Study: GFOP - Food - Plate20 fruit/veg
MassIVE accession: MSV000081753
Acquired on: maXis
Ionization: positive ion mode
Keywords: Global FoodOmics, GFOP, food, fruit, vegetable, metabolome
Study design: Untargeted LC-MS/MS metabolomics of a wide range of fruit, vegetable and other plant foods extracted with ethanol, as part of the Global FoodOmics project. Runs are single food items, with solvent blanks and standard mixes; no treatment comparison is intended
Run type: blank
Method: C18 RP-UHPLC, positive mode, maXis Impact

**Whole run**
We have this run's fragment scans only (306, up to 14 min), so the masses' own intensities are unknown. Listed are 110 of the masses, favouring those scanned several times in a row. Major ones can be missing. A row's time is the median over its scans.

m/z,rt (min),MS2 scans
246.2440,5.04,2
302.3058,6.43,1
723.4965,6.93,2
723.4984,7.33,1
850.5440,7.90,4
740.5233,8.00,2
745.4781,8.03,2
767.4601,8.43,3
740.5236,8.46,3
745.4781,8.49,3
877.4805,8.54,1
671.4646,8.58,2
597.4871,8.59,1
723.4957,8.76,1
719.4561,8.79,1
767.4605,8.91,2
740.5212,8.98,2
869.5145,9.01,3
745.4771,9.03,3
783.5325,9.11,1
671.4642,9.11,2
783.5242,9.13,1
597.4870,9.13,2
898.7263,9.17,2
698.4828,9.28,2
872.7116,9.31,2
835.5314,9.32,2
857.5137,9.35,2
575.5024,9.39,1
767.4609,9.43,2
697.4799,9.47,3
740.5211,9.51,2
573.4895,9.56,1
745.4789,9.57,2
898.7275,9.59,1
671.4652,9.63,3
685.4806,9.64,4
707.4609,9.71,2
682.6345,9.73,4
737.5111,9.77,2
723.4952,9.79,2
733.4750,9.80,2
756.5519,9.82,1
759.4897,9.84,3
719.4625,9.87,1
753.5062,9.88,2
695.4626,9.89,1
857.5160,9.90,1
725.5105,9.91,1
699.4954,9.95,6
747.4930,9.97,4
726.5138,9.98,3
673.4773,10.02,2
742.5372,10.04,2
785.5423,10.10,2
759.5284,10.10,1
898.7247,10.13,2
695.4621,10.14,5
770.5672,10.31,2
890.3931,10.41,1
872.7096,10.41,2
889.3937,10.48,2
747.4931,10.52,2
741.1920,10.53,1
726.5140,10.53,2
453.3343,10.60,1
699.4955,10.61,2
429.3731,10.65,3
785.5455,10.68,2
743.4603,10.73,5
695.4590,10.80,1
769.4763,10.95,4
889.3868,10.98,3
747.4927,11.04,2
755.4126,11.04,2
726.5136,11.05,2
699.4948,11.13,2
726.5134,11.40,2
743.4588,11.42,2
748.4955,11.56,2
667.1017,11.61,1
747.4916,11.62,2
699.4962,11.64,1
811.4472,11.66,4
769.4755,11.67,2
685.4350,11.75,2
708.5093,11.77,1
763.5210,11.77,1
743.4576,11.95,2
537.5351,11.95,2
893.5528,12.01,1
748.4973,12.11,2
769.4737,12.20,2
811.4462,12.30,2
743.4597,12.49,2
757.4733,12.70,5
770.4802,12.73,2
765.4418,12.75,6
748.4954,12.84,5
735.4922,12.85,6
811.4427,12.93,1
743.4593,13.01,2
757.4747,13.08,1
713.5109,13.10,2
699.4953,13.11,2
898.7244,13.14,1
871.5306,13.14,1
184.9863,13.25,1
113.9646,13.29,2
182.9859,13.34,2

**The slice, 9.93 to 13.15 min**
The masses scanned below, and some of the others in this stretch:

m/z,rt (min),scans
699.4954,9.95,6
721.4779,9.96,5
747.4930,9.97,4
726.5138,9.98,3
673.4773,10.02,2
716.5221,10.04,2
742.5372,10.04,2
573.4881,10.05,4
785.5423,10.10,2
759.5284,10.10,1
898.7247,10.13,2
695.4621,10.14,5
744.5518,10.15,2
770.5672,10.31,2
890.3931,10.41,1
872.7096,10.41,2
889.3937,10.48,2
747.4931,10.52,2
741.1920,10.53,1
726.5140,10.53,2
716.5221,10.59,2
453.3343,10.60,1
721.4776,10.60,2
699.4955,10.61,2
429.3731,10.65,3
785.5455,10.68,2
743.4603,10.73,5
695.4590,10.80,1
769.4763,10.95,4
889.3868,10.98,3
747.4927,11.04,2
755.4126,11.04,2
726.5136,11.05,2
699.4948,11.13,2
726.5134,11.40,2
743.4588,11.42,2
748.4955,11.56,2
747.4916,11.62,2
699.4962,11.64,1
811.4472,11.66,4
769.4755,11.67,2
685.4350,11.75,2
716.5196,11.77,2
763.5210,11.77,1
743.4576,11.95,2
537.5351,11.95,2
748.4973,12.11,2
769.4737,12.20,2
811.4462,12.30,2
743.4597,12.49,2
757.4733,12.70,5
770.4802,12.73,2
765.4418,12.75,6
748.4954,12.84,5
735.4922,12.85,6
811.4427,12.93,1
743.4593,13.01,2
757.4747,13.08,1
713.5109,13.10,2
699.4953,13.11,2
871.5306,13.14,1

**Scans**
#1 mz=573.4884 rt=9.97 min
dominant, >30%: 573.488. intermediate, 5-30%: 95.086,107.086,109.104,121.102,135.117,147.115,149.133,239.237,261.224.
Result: Best ion formula, uncertain: C37H65O4+. (p = 0.81).
Fragment ions:
95.086 C7H11+
107.086 C8H11+
135.117 C10H15+
149.133 C11H17+
239.237 C16H31O+

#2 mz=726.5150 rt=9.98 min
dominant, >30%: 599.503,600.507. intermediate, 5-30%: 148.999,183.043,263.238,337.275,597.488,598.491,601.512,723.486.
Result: Tentatively CCC=CCC=CCC=CCCCCCC(=O)OC(COC(=O)CCCCCCCCCC=CCCCCCCCC)COP(=O)(O)OCC or a related isomer (C41H73O8P, [M+H]+). The selected precursor is its M+1 isotope peak. (p = 0.51)

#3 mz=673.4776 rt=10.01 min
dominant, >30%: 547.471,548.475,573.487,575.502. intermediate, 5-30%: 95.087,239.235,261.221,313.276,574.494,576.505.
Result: Likely formula C37H69O8P ([M+H]+, ion C37H70O8P+). (p = 0.96). Likely class: Glycerophospholipids.
Fragment ions:
239.235 C16H31O+
547.471 C35H63O4+
575.502 C37H67O4+
Structure candidates for C37H69O8P [M+H]+, most likely first:
0.44 CCCCCC=CCC=CCCCCCCCC(=O)OC(COC(=O)CCCCCCCCCCCCC)COP(=O)(O)OCC
0.10 CCCC=CCC=CCCCCCCCC(=O)OC(COC(=O)CCCCCCCCCCCCCCC)COP(=O)(O)OCC
0.04 CCCCC=CCC=CCCCCCCCC(=O)OC(COC(=O)CCCCCCCCCCCCCC)COP(=O)(O)OCC
0.42 something else

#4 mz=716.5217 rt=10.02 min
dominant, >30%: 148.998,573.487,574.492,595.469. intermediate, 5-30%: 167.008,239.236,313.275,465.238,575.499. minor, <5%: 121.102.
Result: Best ion formula, uncertain: C39H75NO8P+. (p = 0.76).
Fragment ions:
239.236 C16H31O+
313.275 C19H37O3+
575.499 C37H67O4+
595.469 C32H68O7P+

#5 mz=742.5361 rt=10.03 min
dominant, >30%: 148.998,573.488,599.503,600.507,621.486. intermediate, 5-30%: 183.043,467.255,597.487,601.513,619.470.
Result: The ion is C41H77NO8P+. (p = 0.91).
Fragment ions:
183.043 C5H12O5P+
599.503 C39H67O4+
619.470 C34H68O7P+
621.486 C34H70O7P+

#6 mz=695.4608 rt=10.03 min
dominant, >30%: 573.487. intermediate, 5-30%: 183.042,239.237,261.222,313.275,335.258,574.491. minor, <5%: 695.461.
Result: Likely formula C37H69O8P ([M+Na]+, ion C37H69NaO8P+). (p = 0.92). Likely class: Glycerophospholipids. Another ion of the same compound would help confirm this.
Fragment ions:
239.237 C16H31O+
313.275 C19H37O3+
695.461 C37H69NaO8P+ precursor

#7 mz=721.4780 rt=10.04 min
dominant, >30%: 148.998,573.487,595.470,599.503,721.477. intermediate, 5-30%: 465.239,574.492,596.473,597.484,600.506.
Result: Likely formula C39H71O8P ([M+Na]+, ion C39H71NaO8P+). (p = 0.88). Likely class: Glycerophospholipids.
Fragment ions:
465.239 C23H39NaO6P+
597.484 C37H66NaO4+
599.503 C37H68NaO4+
721.477 C39H71NaO8P+ precursor

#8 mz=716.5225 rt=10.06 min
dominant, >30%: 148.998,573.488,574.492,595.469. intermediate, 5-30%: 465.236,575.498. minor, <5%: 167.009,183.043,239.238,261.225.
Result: Best ion formula, uncertain: C39H75NO8P+. (p = 0.76).
Fragment ions:
183.043 C12H7O2+
239.238 C16H31O+
595.469 C32H68O7P+

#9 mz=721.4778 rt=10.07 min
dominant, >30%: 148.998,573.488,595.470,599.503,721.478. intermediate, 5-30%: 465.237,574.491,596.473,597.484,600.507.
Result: Likely formula C39H71O8P ([M+Na]+, ion C39H71NaO8P+). (p = 0.97). Likely class: Glycerophospholipids.
Fragment ions:
465.237 C23H39NaO6P+
597.484 C37H66NaO4+
599.503 C37H68NaO4+
721.478 C39H71NaO8P+ precursor

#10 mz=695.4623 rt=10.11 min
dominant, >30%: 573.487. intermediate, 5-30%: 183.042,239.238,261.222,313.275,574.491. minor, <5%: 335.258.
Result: Best ion formula, uncertain: C37H69NaO8P+. This spectrum alone may not be enough to confirm it. (p = 0.66).
Fragment ions:
239.238 C16H31O+
313.275 C19H37O3+

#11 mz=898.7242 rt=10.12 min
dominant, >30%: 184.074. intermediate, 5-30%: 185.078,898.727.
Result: Probably PC 44:2, C52H100NO8P, as [M+H]+. (p = 0.89).
Fragment ions:
184.074 C5H15NO4P+
898.727 C52H101NO8P+ precursor

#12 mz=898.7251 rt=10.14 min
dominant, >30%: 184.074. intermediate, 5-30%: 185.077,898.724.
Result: Probably PC 44:2, C52H100NO8P, as [M+H]+. (p = 0.89).
Fragment ions:
184.074 C5H15NO4P+
898.724 C52H101NO8P+ precursor

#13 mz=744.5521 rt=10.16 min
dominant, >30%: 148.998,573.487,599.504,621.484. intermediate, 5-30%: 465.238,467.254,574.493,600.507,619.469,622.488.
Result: Best ion formula, uncertain: C41H79NO8P+. (p = 0.87). Likely class: Glycerophospholipids. This scan alone may not settle the call.
Fragment ions:
599.504 C39H67O4+
619.469 C34H68O7P+
621.484 C34H70O7P+

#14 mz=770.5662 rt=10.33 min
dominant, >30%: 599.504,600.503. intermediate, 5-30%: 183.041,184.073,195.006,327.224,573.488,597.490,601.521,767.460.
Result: Best ion formula, uncertain: C43H81NO8P+.
Fragment ions:
183.041 C5H12O5P+
184.073 C5H15NO4P+
599.504 C39H67O4+
601.521 C39H69O4+

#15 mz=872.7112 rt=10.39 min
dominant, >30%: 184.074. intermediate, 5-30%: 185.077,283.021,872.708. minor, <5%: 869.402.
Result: [M+H]+ of PC 42:1, C50H98NO8P (rule-based lipid annotation).
Fragment ions:
184.074 C5H15NO4P+
872.708 C50H99NO8P+ precursor

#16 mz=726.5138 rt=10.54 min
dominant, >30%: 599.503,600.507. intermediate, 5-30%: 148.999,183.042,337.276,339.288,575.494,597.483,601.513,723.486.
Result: Best ion formula, uncertain: C41H74O8P+. The selected precursor is its M+1 isotope peak. (p = 0.55)

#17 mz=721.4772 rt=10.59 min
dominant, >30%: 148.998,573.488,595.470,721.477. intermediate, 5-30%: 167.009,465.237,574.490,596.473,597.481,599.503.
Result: Likely formula C39H71O8P ([M+Na]+, ion C39H71NaO8P+). (p = 0.98). Likely class: Glycerophospholipids.
Fragment ions:
167.009 C2H9NaO5P+
465.237 C23H39NaO6P+
599.503 C37H68NaO4+
721.477 C39H71NaO8P+ precursor

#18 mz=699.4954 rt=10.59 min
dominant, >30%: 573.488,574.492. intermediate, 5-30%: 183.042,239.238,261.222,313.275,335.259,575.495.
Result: Tentatively CCC=CCC=CCC=CCCCCCCCC(=O)OC(COC(=O)CCCCCCCCCCCCCCC)COP(=O)(O)OCC or a related isomer (C39H71O8P, [M+H]+). (p = 0.68). Likely class: Glycerophospholipids.
Fragment ions:
183.042 C5H12O5P+
239.238 C16H31O+
313.275 C19H37O3+
335.259 C21H35O3+

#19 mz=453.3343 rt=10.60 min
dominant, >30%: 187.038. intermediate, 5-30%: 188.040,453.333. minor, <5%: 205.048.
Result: Best ion formula, uncertain: C28H46NaO3+. (p = 0.58).
Structure candidates for C28H46O3 [M+Na]+, most likely first:
0.11 Cc1c(O)cc2c(c1C=O)OC(C)(CCCC(C)CCCC(C)CCCC(C)C)CC2
0.10 Cc1cc(O)c(C=O)c2c1OC(C)(CCCC(C)CCCC(C)CCCC(C)C)CC2
0.06 CC(=O)c1c(O)ccc2c1OC(C)(CCCC(C)CCCC(C)CCCC(C)C)CC2
0.04 CC(=O)c1cc2c(cc1O)OC(C)(CCCC(C)CCCC(C)CCCC(C)C)CC2
0.69 something else

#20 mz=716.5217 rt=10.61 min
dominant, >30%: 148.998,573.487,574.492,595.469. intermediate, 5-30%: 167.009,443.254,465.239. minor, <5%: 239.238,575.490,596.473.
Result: Best ion formula, uncertain: C39H75NO8P+. (p = 0.76).
Fragment ions:
167.009 C4H8O5P+
239.238 C16H31O+
443.254 C23H40O6P+
595.469 C32H68O7P+

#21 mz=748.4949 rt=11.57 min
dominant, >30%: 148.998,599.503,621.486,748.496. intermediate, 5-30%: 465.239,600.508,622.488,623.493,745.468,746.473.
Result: Likely formula C41H73O8P ([M+Na]+, ion C41H73NaO8P+). The selected precursor is its M+1 isotope peak. (p = 0.75)

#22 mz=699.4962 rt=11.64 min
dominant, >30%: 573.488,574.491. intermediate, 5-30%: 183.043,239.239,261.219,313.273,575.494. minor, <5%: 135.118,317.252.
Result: Tentatively CCC=CCC=CCC=CCCCCCCCC(=O)OC(COC(=O)CCCCCCCCCCCCCCC)COP(=O)(O)OCC or a related isomer (C39H71O8P, [M+H]+). (p = 0.68). Likely class: Glycerophospholipids.
Fragment ions:
135.118 C10H15+
313.273 C19H37O3+

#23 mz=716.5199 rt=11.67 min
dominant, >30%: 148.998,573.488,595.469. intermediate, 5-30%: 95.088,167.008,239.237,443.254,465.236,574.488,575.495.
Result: Best ion formula, uncertain: C39H75NO8P+. (p = 0.76).
Fragment ions:
239.237 C16H31O+
443.254 C23H40O6P+
595.469 C32H68O7P+

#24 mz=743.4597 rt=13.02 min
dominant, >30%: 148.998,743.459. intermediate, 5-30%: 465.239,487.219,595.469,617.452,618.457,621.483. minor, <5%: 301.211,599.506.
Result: Tentatively CCC=CCC=CCC=CCCCCCCCC(=O)OCC(COP(=O)(O)OCC)OC(=O)CCCCCCCC=CCC=CCC=CCC or a related isomer (C41H69O8P, [M+Na]+). (p = 0.50). Likely class: Glycerophospholipids.
Fragment ions:
487.219 C25H37NaO6P+
599.506 C39H67O4+
621.483 C39H66NaO4+
743.459 C41H69NaO8P+ precursor

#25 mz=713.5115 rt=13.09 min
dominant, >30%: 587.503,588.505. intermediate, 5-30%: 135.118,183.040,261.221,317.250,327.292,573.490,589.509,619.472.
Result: Likely formula C40H73O8P ([M+H]+, ion C40H74O8P+). (p = 0.97). Likely class: Glycerophospholipids.
Fragment ions:
183.040 C5H12O5P+
317.250 C21H33O2+
587.503 C38H67O4+
619.472 C34H68O7P+
Structure candidates for C40H73O8P [M+H]+, most likely first:
0.48 CCC=CCC=CCC=CCCCCCCCC(=O)OC(COC(=O)CCCCCCCCCCCCCCCC)COP(=O)(O)OCC
0.03 CCC=CCC=CCC=CCCCCCCCC(=O)OCC(COP(=O)(O)OCC)OC(=O)CCCCCCCCCCCCCCCC (in silico)
0.49 something else

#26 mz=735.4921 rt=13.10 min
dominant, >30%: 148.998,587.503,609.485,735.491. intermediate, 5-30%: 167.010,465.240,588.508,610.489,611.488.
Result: Likely formula C40H73O8P ([M+Na]+, ion C40H73NaO8P+). (p = 0.98). Likely class: Glycerophospholipids.
Fragment ions:
465.240 C23H39NaO6P+
735.491 C40H73NaO8P+ precursor
Structure candidates for C40H73O8P [M+Na]+, most likely first:
0.44 CCC=CCC=CCC=CCCCCCCCC(=O)OC(COC(=O)CCCCCCCCCCCCCCCC)COP(=O)(O)OCC
0.04 CCC=CCC=CCC=CCCCCCCCCCC(=O)OC(COC(=O)CCCCCCCCCCCCCC)COP(=O)(O)OCC
0.03 CCC=CCC=CCC=CCCCCCCCC(=O)OCC(COP(=O)(O)OCC)OC(=O)CCCCCCCCCCCCCCCC (in silico)
0.49 something else

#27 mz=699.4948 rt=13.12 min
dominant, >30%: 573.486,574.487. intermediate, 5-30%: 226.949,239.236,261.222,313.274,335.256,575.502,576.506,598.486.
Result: Tentatively CCC=CCC=CCC=CCCCCCCCC(=O)OC(COC(=O)CCCCCCCCCCCCCCC)COP(=O)(O)OCC or a related isomer (C39H71O8P, [M+H]+). (p = 0.66). Likely class: Glycerophospholipids.
Fragment ions:
239.236 C16H31O+
313.274 C19H37O3+
335.256 C21H35O3+
575.502 C37H67O4+

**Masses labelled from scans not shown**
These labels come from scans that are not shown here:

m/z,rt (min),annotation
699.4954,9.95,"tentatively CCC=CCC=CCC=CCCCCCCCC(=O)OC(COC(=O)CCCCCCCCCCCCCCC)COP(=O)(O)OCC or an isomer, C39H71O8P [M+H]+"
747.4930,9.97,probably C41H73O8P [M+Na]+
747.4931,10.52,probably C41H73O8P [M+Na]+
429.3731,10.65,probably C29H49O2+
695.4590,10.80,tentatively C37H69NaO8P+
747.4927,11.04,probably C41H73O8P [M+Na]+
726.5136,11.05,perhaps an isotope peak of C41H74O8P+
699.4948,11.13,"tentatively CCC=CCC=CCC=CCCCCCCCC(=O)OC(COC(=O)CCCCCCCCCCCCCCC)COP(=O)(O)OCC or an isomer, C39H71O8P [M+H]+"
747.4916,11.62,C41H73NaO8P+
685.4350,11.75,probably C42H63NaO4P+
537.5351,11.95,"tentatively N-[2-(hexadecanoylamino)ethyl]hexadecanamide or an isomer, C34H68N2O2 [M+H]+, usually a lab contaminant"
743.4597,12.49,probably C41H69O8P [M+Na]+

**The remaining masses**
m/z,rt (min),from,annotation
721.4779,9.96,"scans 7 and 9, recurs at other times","probably C39H71O8P [M+Na]+ (perhaps background, or a peak's tail)"
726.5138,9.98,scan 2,perhaps an isotope peak of C41H74O8P+
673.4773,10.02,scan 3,probably C37H69O8P [M+H]+
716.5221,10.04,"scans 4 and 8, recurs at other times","tentatively C39H75NO8P+ (perhaps background, or a peak's tail)"
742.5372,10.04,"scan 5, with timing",probably [M+NH4]+ of the molecule that gives 747.4930 (C41H73O8P)
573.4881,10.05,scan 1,tentatively C37H65O4+
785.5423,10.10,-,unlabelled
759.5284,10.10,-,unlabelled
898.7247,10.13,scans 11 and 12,"likely PC 44:2, C52H100NO8P [M+H]+"
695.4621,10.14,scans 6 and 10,probably C37H69O8P [M+Na]+
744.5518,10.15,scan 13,tentatively C41H79NO8P+
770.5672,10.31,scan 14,tentatively C43H81NO8P+
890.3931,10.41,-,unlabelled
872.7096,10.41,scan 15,"PC 42:1, C50H98NO8P [M+H]+"
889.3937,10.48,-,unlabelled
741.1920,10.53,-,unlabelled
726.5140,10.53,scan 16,perhaps an isotope peak of C41H74O8P+
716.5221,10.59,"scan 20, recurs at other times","tentatively C39H75NO8P+ (perhaps background, or a peak's tail)"
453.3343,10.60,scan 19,tentatively C28H46NaO3+
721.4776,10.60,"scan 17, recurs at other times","probably C39H71O8P [M+Na]+ (perhaps background, or a peak's tail)"
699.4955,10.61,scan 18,"tentatively CCC=CCC=CCC=CCCCCCCCC(=O)OC(COC(=O)CCCCCCCCCCCCCCC)COP(=O)(O)OCC or an isomer, C39H71O8P [M+H]+"
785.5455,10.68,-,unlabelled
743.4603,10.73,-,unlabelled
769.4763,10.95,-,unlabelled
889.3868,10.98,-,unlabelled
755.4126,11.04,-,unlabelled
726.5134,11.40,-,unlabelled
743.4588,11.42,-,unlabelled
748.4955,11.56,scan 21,perhaps an isotope peak of C41H73NaO8P+
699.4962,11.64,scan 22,"tentatively CCC=CCC=CCC=CCCCCCCCC(=O)OC(COC(=O)CCCCCCCCCCCCCCC)COP(=O)(O)OCC or an isomer, C39H71O8P [M+H]+"
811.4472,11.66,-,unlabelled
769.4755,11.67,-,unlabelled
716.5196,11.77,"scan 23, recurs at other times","tentatively C39H75NO8P+ (perhaps background, or a peak's tail)"
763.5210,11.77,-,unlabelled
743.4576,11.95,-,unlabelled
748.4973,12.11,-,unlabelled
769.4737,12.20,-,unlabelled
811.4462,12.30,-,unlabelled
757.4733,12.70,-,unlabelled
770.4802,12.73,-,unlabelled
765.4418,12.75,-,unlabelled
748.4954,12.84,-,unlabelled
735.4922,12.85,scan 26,probably C40H73O8P [M+Na]+
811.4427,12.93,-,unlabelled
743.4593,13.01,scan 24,"tentatively CCC=CCC=CCC=CCCCCCCCC(=O)OCC(COP(=O)(O)OCC)OC(=O)CCCCCCCC=CCC=CCC=CCC or an isomer, C41H69O8P [M+Na]+"
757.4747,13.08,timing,probably [M+2Na-H]+ of the molecule that gives 713.5109 (C40H73O8P)
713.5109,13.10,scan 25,probably C40H73O8P [M+H]+
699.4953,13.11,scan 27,"tentatively CCC=CCC=CCC=CCCCCCCCC(=O)OC(COC(=O)CCCCCCCCCCCCCCC)COP(=O)(O)OCC or an isomer, C39H71O8P [M+H]+"
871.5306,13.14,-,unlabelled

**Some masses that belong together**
- At 9.97 min, 2 masses probably come from one molecule, C41H73O8P: 747.4930 [M+Na]+ and 742.5372 [M+NH4]+.
- At 13.10 min, 2 masses probably come from one molecule, C40H73O8P: 713.5109 [M+H]+ and 757.4747 [M+2Na-H]+.